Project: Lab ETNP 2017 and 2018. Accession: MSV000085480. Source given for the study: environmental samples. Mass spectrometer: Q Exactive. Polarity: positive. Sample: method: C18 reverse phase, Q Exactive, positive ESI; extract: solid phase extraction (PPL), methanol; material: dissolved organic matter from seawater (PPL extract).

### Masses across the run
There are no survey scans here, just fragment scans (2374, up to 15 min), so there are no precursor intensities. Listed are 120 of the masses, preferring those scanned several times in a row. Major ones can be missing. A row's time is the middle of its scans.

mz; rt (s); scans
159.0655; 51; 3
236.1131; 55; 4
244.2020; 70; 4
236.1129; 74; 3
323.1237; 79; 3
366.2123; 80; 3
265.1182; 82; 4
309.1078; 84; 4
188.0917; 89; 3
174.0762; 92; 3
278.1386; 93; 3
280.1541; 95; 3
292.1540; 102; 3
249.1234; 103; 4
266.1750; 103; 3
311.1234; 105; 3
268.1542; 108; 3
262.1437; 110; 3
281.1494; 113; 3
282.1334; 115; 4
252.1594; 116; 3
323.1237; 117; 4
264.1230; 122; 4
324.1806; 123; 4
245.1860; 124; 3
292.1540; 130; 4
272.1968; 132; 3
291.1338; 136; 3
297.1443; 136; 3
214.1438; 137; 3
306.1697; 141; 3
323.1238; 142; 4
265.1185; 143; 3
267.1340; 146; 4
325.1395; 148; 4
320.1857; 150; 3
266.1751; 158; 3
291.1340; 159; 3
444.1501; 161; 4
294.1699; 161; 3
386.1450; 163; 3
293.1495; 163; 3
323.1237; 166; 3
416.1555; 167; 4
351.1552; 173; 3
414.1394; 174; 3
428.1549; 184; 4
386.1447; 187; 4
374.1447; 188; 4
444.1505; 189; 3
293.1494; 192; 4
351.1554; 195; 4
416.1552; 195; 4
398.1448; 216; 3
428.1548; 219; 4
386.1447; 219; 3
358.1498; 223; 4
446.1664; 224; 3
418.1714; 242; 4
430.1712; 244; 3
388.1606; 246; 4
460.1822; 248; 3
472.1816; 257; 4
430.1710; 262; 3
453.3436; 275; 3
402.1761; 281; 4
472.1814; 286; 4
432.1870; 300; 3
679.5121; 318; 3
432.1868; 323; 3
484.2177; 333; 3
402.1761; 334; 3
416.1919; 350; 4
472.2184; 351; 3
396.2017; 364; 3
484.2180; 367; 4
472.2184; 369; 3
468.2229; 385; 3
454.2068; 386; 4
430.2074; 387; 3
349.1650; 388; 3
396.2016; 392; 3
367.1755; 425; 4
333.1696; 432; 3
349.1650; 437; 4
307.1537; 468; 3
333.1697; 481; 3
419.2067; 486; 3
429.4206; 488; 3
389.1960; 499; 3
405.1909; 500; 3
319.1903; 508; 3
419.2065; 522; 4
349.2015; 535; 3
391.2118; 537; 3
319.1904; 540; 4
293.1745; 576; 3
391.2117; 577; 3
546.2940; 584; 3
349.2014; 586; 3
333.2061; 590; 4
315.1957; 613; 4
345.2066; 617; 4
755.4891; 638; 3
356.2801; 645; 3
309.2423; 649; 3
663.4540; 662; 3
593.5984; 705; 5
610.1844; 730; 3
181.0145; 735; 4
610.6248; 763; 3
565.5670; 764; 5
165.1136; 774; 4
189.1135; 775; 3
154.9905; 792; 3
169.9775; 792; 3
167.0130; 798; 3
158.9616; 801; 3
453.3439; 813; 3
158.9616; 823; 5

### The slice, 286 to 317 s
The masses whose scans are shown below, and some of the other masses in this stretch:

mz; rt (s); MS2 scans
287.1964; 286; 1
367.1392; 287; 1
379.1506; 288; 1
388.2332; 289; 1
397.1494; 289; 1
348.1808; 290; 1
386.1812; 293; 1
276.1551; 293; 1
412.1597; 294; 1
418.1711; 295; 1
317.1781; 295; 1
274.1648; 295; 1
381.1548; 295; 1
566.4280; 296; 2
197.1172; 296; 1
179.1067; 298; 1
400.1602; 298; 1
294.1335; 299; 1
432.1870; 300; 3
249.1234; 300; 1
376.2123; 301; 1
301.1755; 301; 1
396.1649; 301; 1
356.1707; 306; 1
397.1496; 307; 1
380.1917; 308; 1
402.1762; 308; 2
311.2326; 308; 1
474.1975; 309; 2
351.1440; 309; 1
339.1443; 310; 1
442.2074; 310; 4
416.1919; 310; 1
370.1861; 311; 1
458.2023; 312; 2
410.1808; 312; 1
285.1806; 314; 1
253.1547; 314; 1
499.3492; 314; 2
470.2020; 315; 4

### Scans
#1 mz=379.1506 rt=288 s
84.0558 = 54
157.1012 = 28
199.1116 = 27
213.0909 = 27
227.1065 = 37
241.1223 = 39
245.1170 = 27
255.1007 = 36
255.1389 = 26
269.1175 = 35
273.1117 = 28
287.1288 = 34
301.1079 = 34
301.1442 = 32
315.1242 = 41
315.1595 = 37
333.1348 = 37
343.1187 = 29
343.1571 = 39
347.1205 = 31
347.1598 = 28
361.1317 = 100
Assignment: Fragments with one fitting formula: 157.1012 C12H13+, 84.0558 C3H6N3+. No formula scored well. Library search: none.

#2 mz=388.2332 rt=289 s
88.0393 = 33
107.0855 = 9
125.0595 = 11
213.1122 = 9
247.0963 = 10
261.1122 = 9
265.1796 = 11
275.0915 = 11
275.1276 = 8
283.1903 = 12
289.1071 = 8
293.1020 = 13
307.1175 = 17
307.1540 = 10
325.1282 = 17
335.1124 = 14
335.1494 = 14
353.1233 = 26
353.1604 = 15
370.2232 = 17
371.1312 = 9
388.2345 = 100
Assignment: Ion formula probably C19H34NO7+.

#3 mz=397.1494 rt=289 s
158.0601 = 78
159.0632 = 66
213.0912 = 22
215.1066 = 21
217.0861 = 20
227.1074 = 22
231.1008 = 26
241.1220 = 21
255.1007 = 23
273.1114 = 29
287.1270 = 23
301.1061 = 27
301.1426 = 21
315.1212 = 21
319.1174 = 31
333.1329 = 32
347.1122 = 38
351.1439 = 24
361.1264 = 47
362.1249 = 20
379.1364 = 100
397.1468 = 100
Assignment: Precursor loses CH2O2 to 351.1439, CH2O2 + H2O to 333.1329, C6H12O6 to 217.0861. No formula scored well. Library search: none.

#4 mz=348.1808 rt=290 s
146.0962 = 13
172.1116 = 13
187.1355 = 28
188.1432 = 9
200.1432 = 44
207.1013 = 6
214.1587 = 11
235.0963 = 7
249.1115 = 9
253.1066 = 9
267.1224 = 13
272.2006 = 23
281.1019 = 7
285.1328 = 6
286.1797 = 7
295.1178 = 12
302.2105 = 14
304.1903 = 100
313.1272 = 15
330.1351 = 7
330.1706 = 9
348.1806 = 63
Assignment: Ion formula probably C19H26NO5+. A better scan would help confirm this.
Candidates for C19H25NO5 [M+H]+, with the chance of each: Nigrosporapyrone B, CC1C=CC2C(O)CCCC2C1c1cc(NCCO)c(C=O)c(=O)o1 (0.08); Nigrosporapyrone C, CC1C=CC2CC(O)CCC2C1c1cc(NCCO)c(C=O)c(=O)o1 (0.03); not listed (0.89)
Peaks: 348.1806 = C19H26NO5+ precursor; 330.1706 = C19H24NO4+ (loss of H2O); 304.1903 = C18H26NO3+ (loss of CO2); 286.1797 = C18H24NO2+ (loss of CH2O3); 267.1224 = C14H19O5+ (loss of C5H7N); 253.1066 = C13H17O5+ (loss of C6H9N); 249.1115 = C14H17O4+ (loss of C5H9NO); 235.0963 = C13H15O4+ (loss of C6H11NO); 214.1587 = C15H20N+ (loss of C4H6O5); 207.1013 = C12H15O3+ (loss of C7H11NO2); 200.1432 = C14H18N+ (loss of C5H8O5); 188.1432 = C13H18N+ (loss of C6H8O5); 187.1355 = C13H17N+•; 172.1116 = C12H14N+ (loss of C7H12O5); 146.0962 = C10H12N+

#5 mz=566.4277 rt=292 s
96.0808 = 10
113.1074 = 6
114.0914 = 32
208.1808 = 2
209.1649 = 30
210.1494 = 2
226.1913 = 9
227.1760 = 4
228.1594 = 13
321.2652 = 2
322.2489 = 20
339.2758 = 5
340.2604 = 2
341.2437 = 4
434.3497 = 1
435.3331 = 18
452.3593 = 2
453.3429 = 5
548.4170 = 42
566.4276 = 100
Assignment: Tentatively O=C1CCCCCNC(=O)CCCCCNC(=O)CCCCCNC(=O)CCCCCNC(=O)CCCCCN1 (C30H55N5O5, [M+H]+).
Candidates for C30H55N5O5 [M+H]+, with the chance of each: O=C1CCCCCNC(=O)CCCCCNC(=O)CCCCCNC(=O)CCCCCNC(=O)CCCCCN1 (0.58); not listed (0.42)
Peaks: 566.4276 = C30H56N5O5+ precursor; 548.4170 = C30H54N5O4+ (loss of H2O); 453.3429 = C24H45N4O4+ (loss of C6H11NO); 452.3593 = C24H46N5O3+ (loss of C6H10O2); 435.3331 = C24H43N4O3+ (loss of C6H13NO2); 341.2437 = C18H33N2O4+; 339.2758 = C18H35N4O2+; 322.2489 = C18H32N3O2+; 321.2652 = C18H33N4O+; 228.1594 = C12H22NO3+; 227.1760 = C12H23N2O2+; 226.1913 = C12H24N3O+; 209.1649 = C12H21N2O+; 208.1808 = C12H22N3+; 114.0914 = C6H12NO+; 113.1074 = C6H13N2+; 96.0808 = C6H10N+

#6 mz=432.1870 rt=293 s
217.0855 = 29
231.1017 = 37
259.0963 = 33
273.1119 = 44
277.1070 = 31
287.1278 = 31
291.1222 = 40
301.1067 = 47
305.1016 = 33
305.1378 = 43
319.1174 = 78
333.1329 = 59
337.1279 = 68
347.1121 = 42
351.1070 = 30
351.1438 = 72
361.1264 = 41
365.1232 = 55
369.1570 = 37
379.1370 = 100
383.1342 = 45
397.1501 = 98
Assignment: Composition C19H30NO10+; not identified further.
Peaks: 397.1501 = C19H25O9+ (loss of H2O + NH3); 383.1342 = C18H23O9+; 365.1232 = C18H21O8+; 351.1438 = C18H23O7+; 351.1070 = C17H19O8+; 347.1121 = C18H19O7+; 337.1279 = C17H21O7+; 333.1329 = C18H21O6+; 319.1174 = C17H19O6+; 305.1378 = C17H21O5+; 305.1016 = C16H17O6+; 301.1067 = C17H17O5+; 291.1222 = C16H19O5+; 287.1278 = C17H19O4+; 273.1119 = C16H17O4+; 231.1017 = C14H15O3+; 217.0855 = C13H13O3+

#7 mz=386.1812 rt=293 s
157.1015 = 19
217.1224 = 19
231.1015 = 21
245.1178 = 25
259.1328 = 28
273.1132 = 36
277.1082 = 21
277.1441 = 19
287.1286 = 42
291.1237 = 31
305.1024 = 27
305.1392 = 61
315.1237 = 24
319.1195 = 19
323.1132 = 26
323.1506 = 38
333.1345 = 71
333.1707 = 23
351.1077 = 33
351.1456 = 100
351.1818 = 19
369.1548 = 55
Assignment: Likely formula C18H24O8 ([M+NH4]+, ion C18H28NO8+).
Peaks: 369.1548 = C18H25O8+ (loss of NH3); 333.1345 = C18H21O6+ (loss of 2 H2O + NH3); 323.1132 = C16H19O7+; 315.1237 = C18H19O5+; 305.1392 = C17H21O5+; 305.1024 = C16H17O6+; 291.1237 = C16H19O5+; 287.1286 = C17H19O4+; 277.1441 = C16H21O4+ (loss of C2H7NO4); 277.1082 = C15H17O5+; 273.1132 = C16H17O4+; 259.1328 = C16H19O3+; 245.1178 = C15H17O3+; 217.1224 = C14H17O2+ (loss of C4H11NO6); 157.1015 = C12H13+

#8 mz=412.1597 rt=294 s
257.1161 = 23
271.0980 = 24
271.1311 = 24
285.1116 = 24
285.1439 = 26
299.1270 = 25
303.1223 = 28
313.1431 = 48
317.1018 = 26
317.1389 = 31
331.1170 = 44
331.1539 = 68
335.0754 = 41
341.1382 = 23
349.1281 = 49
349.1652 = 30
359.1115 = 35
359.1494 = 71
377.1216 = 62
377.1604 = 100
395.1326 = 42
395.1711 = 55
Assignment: Likely formula C19H22O9 ([M+NH4]+, ion C19H26NO9+).
Peaks: 395.1326 = C19H23O9+ (loss of NH3); 377.1216 = C19H21O8+ (loss of H2O + NH3); 359.1115 = C19H19O7+ (loss of 2 H2O + NH3); 349.1281 = C18H21O7+ (loss of CH5NO2); 335.0754 = C16H15O8+; 331.1170 = C18H19O6+; 317.1389 = C18H21O5+ (loss of CH5NO4); 317.1018 = C17H17O6+; 303.1223 = C17H19O5+ (loss of C2H7NO4); 299.1270 = C18H19O4+; 285.1116 = C17H17O4+

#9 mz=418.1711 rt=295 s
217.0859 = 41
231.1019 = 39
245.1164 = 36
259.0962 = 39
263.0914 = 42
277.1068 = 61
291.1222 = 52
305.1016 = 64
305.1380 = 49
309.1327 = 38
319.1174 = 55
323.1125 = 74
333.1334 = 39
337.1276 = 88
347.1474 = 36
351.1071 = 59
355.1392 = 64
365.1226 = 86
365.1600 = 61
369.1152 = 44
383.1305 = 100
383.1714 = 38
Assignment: Likely formula C18H24O10 ([M+NH4]+, ion C18H28NO10+).
Peaks: 365.1226 = C18H21O8+ (loss of 2 H2O + NH3); 355.1392 = C17H23O8+ (loss of CH5NO2); 351.1071 = C17H19O8+; 337.1276 = C17H21O7+; 323.1125 = C16H19O7+; 319.1174 = C17H19O6+; 309.1327 = C16H21O6+ (loss of C2H7NO4); 305.1380 = C17H21O5+; 305.1016 = C16H17O6+; 291.1222 = C16H19O5+; 277.1068 = C15H17O5+; 259.0962 = C15H15O4+; 245.1164 = C15H17O3+; 217.0859 = C13H13O3+

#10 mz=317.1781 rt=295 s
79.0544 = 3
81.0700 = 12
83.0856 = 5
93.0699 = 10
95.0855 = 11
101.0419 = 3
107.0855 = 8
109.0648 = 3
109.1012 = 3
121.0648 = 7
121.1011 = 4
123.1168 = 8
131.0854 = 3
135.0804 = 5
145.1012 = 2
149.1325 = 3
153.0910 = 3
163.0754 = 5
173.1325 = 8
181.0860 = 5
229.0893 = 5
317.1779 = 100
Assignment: Fragments with one fitting formula: 173.1325 C13H17+, 149.1325 C11H17+, 145.1012 C11H13+, 131.0854 C10H11+, 123.1168 C9H15+, 121.1011 C9H13+, 109.1012 C8H13+, 109.0648 C7H9O+, 107.0855 C8H11+, 95.0855 C7H11+, 93.0699 C7H9+, 83.0856 C6H11+, 81.0700 C6H9+, 79.0544 C6H7+. Formula candidates: C16H29O4S+ 0.49. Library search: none.

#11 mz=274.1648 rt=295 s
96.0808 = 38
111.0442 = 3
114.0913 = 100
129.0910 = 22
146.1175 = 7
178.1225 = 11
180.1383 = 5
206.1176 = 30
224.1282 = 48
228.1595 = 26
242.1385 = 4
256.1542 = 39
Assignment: Tentatively 6-[(6-methoxy-6-oxohexyl)amino]-6-oxohexanoic acid, COC(=O)CCCCCNC(=O)CCCCC(=O)O (C13H23NO5, [M+H]+).
Candidates for C13H23NO5 [M+H]+, with the chance of each: 6-[(6-methoxy-6-oxohexyl)amino]-6-oxohexanoic acid, COC(=O)CCCCCNC(=O)CCCCC(=O)O (0.67); not listed (0.33)
Peaks: 256.1542 = C13H22NO4+ (loss of H2O); 228.1595 = C12H22NO3+ (loss of CH2O2); 224.1282 = C12H18NO3+; 206.1176 = C12H16NO2+; 180.1383 = C11H18NO+ (loss of C2H6O4); 178.1225 = C11H16NO+; 146.1175 = C7H16NO2+ (loss of C6H8O3); 129.0910 = C7H13O2+ (loss of C6H11NO3); 114.0913 = C6H12NO+ (loss of C7H12O4); 96.0808 = C6H10N+ (loss of C7H14O5)

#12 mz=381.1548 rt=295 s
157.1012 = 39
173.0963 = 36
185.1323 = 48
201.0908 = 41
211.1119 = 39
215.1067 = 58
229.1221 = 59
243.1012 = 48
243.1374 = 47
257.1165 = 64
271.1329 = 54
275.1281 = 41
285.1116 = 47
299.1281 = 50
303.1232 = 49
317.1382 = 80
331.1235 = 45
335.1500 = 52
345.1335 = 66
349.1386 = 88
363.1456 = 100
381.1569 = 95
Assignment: Likely formula C19H24O8 ([M+H]+, ion C19H25O8+).
Peaks: 381.1569 = C19H25O8+ precursor; 345.1335 = C19H21O6+ (loss of 2 H2O); 335.1500 = C18H23O6+ (loss of CH2O2); 317.1382 = C18H21O5+ (loss of CH2O2 + H2O); 303.1232 = C17H19O5+ (loss of C2H6O3); 299.1281 = C18H19O4+; 285.1116 = C17H17O4+; 275.1281 = C16H19O4+ (loss of C3H6O4); 271.1329 = C17H19O3+ (loss of C2H6O5); 257.1165 = C16H17O3+ (loss of C3H8O5); 243.1374 = C16H19O2+ (loss of C3H6O6); 243.1012 = C15H15O3+ (loss of C4H10O5); 229.1221 = C15H17O2+ (loss of C4H8O6); 215.1067 = C14H15O2+ (loss of C5H10O6); 211.1119 = C15H15O+ (loss of C4H10O7); 201.0908 = C13H13O2+ (loss of C6H12O6); 185.1323 = C14H17+ (loss of C5H8O8); 173.0963 = C12H13O+; 157.1012 = C12H13+

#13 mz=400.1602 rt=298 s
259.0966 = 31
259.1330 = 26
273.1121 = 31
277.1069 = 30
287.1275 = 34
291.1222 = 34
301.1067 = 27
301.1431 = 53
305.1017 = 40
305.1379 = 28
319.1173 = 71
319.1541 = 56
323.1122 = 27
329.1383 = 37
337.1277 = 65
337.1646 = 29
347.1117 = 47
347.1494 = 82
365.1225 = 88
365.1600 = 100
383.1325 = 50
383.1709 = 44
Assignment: Likely formula C18H22O9 ([M+NH4]+, ion C18H26NO9+).
Peaks: 383.1325 = C18H23O9+ (loss of NH3); 365.1225 = C18H21O8+ (loss of H2O + NH3); 347.1117 = C18H19O7+ (loss of 2 H2O + NH3); 337.1277 = C17H21O7+ (loss of CH5NO2); 323.1122 = C16H19O7+ (loss of C2H7NO2); 319.1173 = C17H19O6+; 305.1379 = C17H21O5+ (loss of CH5NO4); 305.1017 = C16H17O6+; 301.1067 = C17H17O5+; 291.1222 = C16H19O5+ (loss of C2H7NO4); 287.1275 = C17H19O4+; 277.1069 = C15H17O5+ (loss of C3H9NO4); 273.1121 = C16H17O4+; 259.1330 = C16H19O3+ (loss of C2H7NO6); 259.0966 = C15H15O4+

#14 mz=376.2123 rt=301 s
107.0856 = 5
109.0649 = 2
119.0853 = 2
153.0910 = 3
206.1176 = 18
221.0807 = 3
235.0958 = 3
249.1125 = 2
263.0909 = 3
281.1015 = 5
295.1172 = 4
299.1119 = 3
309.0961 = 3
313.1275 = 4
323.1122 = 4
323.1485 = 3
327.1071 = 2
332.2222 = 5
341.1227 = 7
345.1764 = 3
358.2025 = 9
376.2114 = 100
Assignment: Likely formula C21H29NO5 ([M+H]+, ion C21H30NO5+).
Peaks: 376.2114 = C21H30NO5+ precursor; 358.2025 = C21H28NO4+ (loss of H2O); 332.2222 = C20H30NO3+ (loss of CO2); 263.0909 = C14H15O5+ (loss of C7H15N); 249.1125 = C14H17O4+ (loss of C7H13NO); 235.0958 = C13H15O4+ (loss of C8H15NO); 221.0807 = C12H13O4+ (loss of C9H17NO); 206.1176 = C12H16NO2+ (loss of C9H14O3); 153.0910 = C9H13O2+; 119.0853 = C9H11+; 109.0649 = C7H9O+; 107.0856 = C8H11+

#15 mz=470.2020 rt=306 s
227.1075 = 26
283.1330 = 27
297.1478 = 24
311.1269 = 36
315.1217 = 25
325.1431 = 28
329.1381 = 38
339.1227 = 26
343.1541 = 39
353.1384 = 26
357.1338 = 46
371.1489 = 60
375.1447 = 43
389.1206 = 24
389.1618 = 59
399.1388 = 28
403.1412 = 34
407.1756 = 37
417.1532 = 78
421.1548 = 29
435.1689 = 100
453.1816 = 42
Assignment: Likely formula C22H28O10 ([M+NH4]+, ion C22H32NO10+).
Peaks: 417.1532 = C22H25O8+ (loss of 2 H2O + NH3); 375.1447 = C20H23O7+; 371.1489 = C21H23O6+; 357.1338 = C20H21O6+; 353.1384 = C21H21O5+; 343.1541 = C20H23O5+; 339.1227 = C20H19O5+; 329.1381 = C19H21O5+; 325.1431 = C20H21O4+; 311.1269 = C19H19O4+; 297.1478 = C19H21O3+; 227.1075 = C15H15O2+

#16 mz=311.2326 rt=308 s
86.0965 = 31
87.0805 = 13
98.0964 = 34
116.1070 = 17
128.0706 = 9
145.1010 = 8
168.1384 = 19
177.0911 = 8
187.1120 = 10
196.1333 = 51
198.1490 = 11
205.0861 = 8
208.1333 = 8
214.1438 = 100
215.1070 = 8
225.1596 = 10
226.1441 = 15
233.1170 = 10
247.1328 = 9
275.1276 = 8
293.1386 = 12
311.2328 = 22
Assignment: Fragments with one fitting formula: 168.1384 C10H18NO+, 145.1010 C11H13+, 128.0706 C6H10NO2+, 116.1070 C6H14NO+, 98.0964 C6H12N+, 87.0805 C5H11O+, 86.0965 C5H12N+. Often a marker: 86.0965 (leucine or isoleucine immonium); isomers are possible. Formula candidates: C17H31N2O3+ 0.29. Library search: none.

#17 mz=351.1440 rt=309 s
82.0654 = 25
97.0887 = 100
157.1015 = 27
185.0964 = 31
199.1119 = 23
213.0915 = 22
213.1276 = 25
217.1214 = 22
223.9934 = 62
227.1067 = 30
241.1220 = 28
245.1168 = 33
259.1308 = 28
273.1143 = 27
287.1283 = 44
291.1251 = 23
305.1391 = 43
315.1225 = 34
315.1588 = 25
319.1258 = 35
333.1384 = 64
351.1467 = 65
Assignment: Precursor loses 2 H2O to 315.1225, CH2O2 to 305.1391, CH2O2 + H2O to 287.1283. Fragments with one fitting formula: 157.1015 C12H13+, 82.0654 C5H8N+. No formula scored well. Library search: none.

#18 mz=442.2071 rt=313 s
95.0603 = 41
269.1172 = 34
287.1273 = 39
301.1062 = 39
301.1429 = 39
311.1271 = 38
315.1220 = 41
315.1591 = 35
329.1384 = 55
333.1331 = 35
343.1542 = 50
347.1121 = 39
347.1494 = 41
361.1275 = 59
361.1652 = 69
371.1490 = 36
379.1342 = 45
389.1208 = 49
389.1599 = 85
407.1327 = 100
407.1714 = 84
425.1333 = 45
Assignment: Composition C21H32NO9+; not identified further.
Peaks: 407.1714 = C21H27O8+ (loss of H2O + NH3); 389.1599 = C21H25O7+ (loss of 2 H2O + NH3); 371.1490 = C21H23O6+; 361.1652 = C20H25O6+; 361.1275 = C19H21O7+; 347.1494 = C19H23O6+; 347.1121 = C18H19O7+; 343.1542 = C20H23O5+; 333.1331 = C18H21O6+; 329.1384 = C19H21O5+; 315.1591 = C19H23O4+; 315.1220 = C18H19O5+; 311.1271 = C19H19O4+; 301.1429 = C18H21O4+

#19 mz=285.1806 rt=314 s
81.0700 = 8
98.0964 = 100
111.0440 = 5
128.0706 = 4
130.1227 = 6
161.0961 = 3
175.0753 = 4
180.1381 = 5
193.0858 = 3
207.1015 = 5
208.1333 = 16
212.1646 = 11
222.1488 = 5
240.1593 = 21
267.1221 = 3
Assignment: Precursor loses CH3NO to 240.1593. Formula candidates: C14H25N2O4+ 0.67. Top candidate: [M+H]+ of C14H24N2O4. Under C14H25N2O4+: peaks explained: 240.1593 C13H22NO3+, 222.1488 C13H20NO2+, 212.1646 C12H22NO2+, 208.1333 C12H18NO2+, 207.1015 C12H15O3+, 180.1381 C11H18NO+, 130.1227 C7H16NO+, 128.0706 C6H10NO2+, 111.0440 C6H7O2+, 98.0964 C6H12N+, 81.0700 C6H9+. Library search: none.

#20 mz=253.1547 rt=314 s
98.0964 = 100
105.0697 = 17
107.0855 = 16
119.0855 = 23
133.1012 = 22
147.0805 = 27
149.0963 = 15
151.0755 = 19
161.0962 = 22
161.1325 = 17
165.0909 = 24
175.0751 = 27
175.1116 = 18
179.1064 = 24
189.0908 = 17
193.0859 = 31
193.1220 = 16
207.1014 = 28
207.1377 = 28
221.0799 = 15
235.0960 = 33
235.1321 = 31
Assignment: Ion formula probably C13H21N2O3+.
Peaks: 207.1014 = C12H15O3+ (loss of CH6N2); 193.1220 = C12H17O2+ (loss of CH4N2O); 193.0859 = C11H13O3+ (loss of C2H8N2); 189.0908 = C12H13O2+; 179.1064 = C11H15O2+ (loss of C2H6N2O); 175.1116 = C12H15O+ (loss of CH6N2O2); 175.0751 = C11H11O2+; 165.0909 = C10H13O2+ (loss of C3H8N2O); 161.1325 = C12H17+ (loss of CH4N2O3); 161.0962 = C11H13O+ (loss of C2H8N2O2); 151.0755 = C9H11O2+ (loss of C4H10N2O); 149.0963 = C10H13O+ (loss of C3H8N2O2); 147.0805 = C10H11O+ (loss of C3H10N2O2); 133.1012 = C10H13+ (loss of C3H8N2O3); 119.0855 = C9H11+ (loss of C4H10N2O3); 107.0855 = C8H11+ (loss of C5H10N2O3); 105.0697 = C8H9+ (loss of C5H12N2O3); 98.0964 = C6H12N+ (loss of C7H9NO3)

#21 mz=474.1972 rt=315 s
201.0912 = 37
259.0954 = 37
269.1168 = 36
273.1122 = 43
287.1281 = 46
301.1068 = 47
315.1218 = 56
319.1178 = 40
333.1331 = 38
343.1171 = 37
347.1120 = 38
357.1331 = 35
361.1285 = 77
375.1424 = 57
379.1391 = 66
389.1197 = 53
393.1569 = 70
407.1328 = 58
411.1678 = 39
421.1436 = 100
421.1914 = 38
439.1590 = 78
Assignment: Likely formula C21H28O11 ([M+NH4]+, ion C21H32NO11+).
Peaks: 439.1590 = C21H27O10+ (loss of H2O + NH3); 407.1328 = C20H23O9+; 379.1391 = C19H23O8+; 375.1424 = C20H23O7+; 361.1285 = C19H21O7+; 357.1331 = C20H21O6+; 347.1120 = C18H19O7+; 343.1171 = C19H19O6+; 333.1331 = C18H21O6+; 315.1218 = C18H19O5+; 201.0912 = C13H13O2+

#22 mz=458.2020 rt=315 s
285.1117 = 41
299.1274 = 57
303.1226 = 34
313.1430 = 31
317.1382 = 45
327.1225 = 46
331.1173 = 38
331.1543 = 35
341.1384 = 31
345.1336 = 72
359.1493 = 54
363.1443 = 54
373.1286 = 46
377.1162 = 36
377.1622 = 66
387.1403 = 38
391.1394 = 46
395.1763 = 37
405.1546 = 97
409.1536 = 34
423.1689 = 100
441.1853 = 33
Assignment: Likely formula C21H28O10 ([M+NH4]+, ion C21H32NO10+).
Peaks: 405.1546 = C21H25O8+ (loss of 2 H2O + NH3); 391.1394 = C20H23O8+; 373.1286 = C20H21O7+; 363.1443 = C19H23O7+; 359.1493 = C20H23O6+; 345.1336 = C19H21O6+; 341.1384 = C20H21O5+; 331.1543 = C19H23O5+; 331.1173 = C18H19O6+; 327.1225 = C19H19O5+; 317.1382 = C18H21O5+; 313.1430 = C19H21O4+; 299.1274 = C18H19O4+

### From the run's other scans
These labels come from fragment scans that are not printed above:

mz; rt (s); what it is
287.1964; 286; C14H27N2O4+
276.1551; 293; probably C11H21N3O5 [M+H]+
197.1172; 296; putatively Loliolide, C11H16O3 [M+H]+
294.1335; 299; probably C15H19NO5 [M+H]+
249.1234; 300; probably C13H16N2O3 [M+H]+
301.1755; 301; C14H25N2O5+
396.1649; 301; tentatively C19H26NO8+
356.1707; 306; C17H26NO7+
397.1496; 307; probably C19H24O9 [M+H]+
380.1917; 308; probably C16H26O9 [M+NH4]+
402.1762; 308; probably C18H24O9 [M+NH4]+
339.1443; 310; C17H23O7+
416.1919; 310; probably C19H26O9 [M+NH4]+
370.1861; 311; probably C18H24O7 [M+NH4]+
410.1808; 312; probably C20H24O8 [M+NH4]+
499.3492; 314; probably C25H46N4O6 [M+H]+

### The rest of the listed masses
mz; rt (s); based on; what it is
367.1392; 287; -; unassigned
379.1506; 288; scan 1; unassigned
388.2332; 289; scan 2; tentatively C19H34NO7+
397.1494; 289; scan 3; unassigned
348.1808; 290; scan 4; tentatively C19H26NO5+
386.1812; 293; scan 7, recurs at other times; probably C18H24O8 [M+NH4]+ (perhaps background, or a peak's tail)
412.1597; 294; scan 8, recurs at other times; probably C19H22O9 [M+NH4]+ (perhaps background, or a peak's tail)
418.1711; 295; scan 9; probably C18H24O10 [M+NH4]+
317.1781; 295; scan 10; unassigned
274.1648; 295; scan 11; tentatively 6-[(6-methoxy-6-oxohexyl)amino]-6-oxohexanoic acid, C13H23NO5 [M+H]+, usually a lab contaminant
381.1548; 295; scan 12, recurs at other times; probably C19H24O8 [M+H]+ (perhaps background, or a peak's tail)
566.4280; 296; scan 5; tentatively O=C1CCCCCNC(=O)CCCCCNC(=O)CCCCCNC(=O)CCCCCNC(=O)CCCCCN1, C30H55N5O5 [M+H]+, usually a lab contaminant
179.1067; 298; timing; probably [M+H-H2O]+ of the molecule that gives 197.1172 (putatively Loliolide)
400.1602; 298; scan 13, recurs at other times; probably C18H22O9 [M+NH4]+ (perhaps background, or a peak's tail)
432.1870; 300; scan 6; C19H30NO10+
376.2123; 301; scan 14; probably C21H29NO5 [M+H]+
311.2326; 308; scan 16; unassigned
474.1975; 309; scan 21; probably C21H28O11 [M+NH4]+
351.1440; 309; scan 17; unassigned
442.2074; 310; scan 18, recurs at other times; C21H32NO9+ (perhaps background, or a peak's tail)
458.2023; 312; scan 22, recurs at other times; probably C21H28O10 [M+NH4]+ (perhaps background, or a peak's tail)
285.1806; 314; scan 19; unassigned
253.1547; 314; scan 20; tentatively C13H21N2O3+
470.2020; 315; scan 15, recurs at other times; probably C22H28O10 [M+NH4]+ (perhaps background, or a peak's tail)

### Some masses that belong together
- At 296 s, 2 masses probably come from one molecule, putatively Loliolide (C11H16O3): 197.1172 [M+H]+ and 179.1067 [M+H-H2O]+.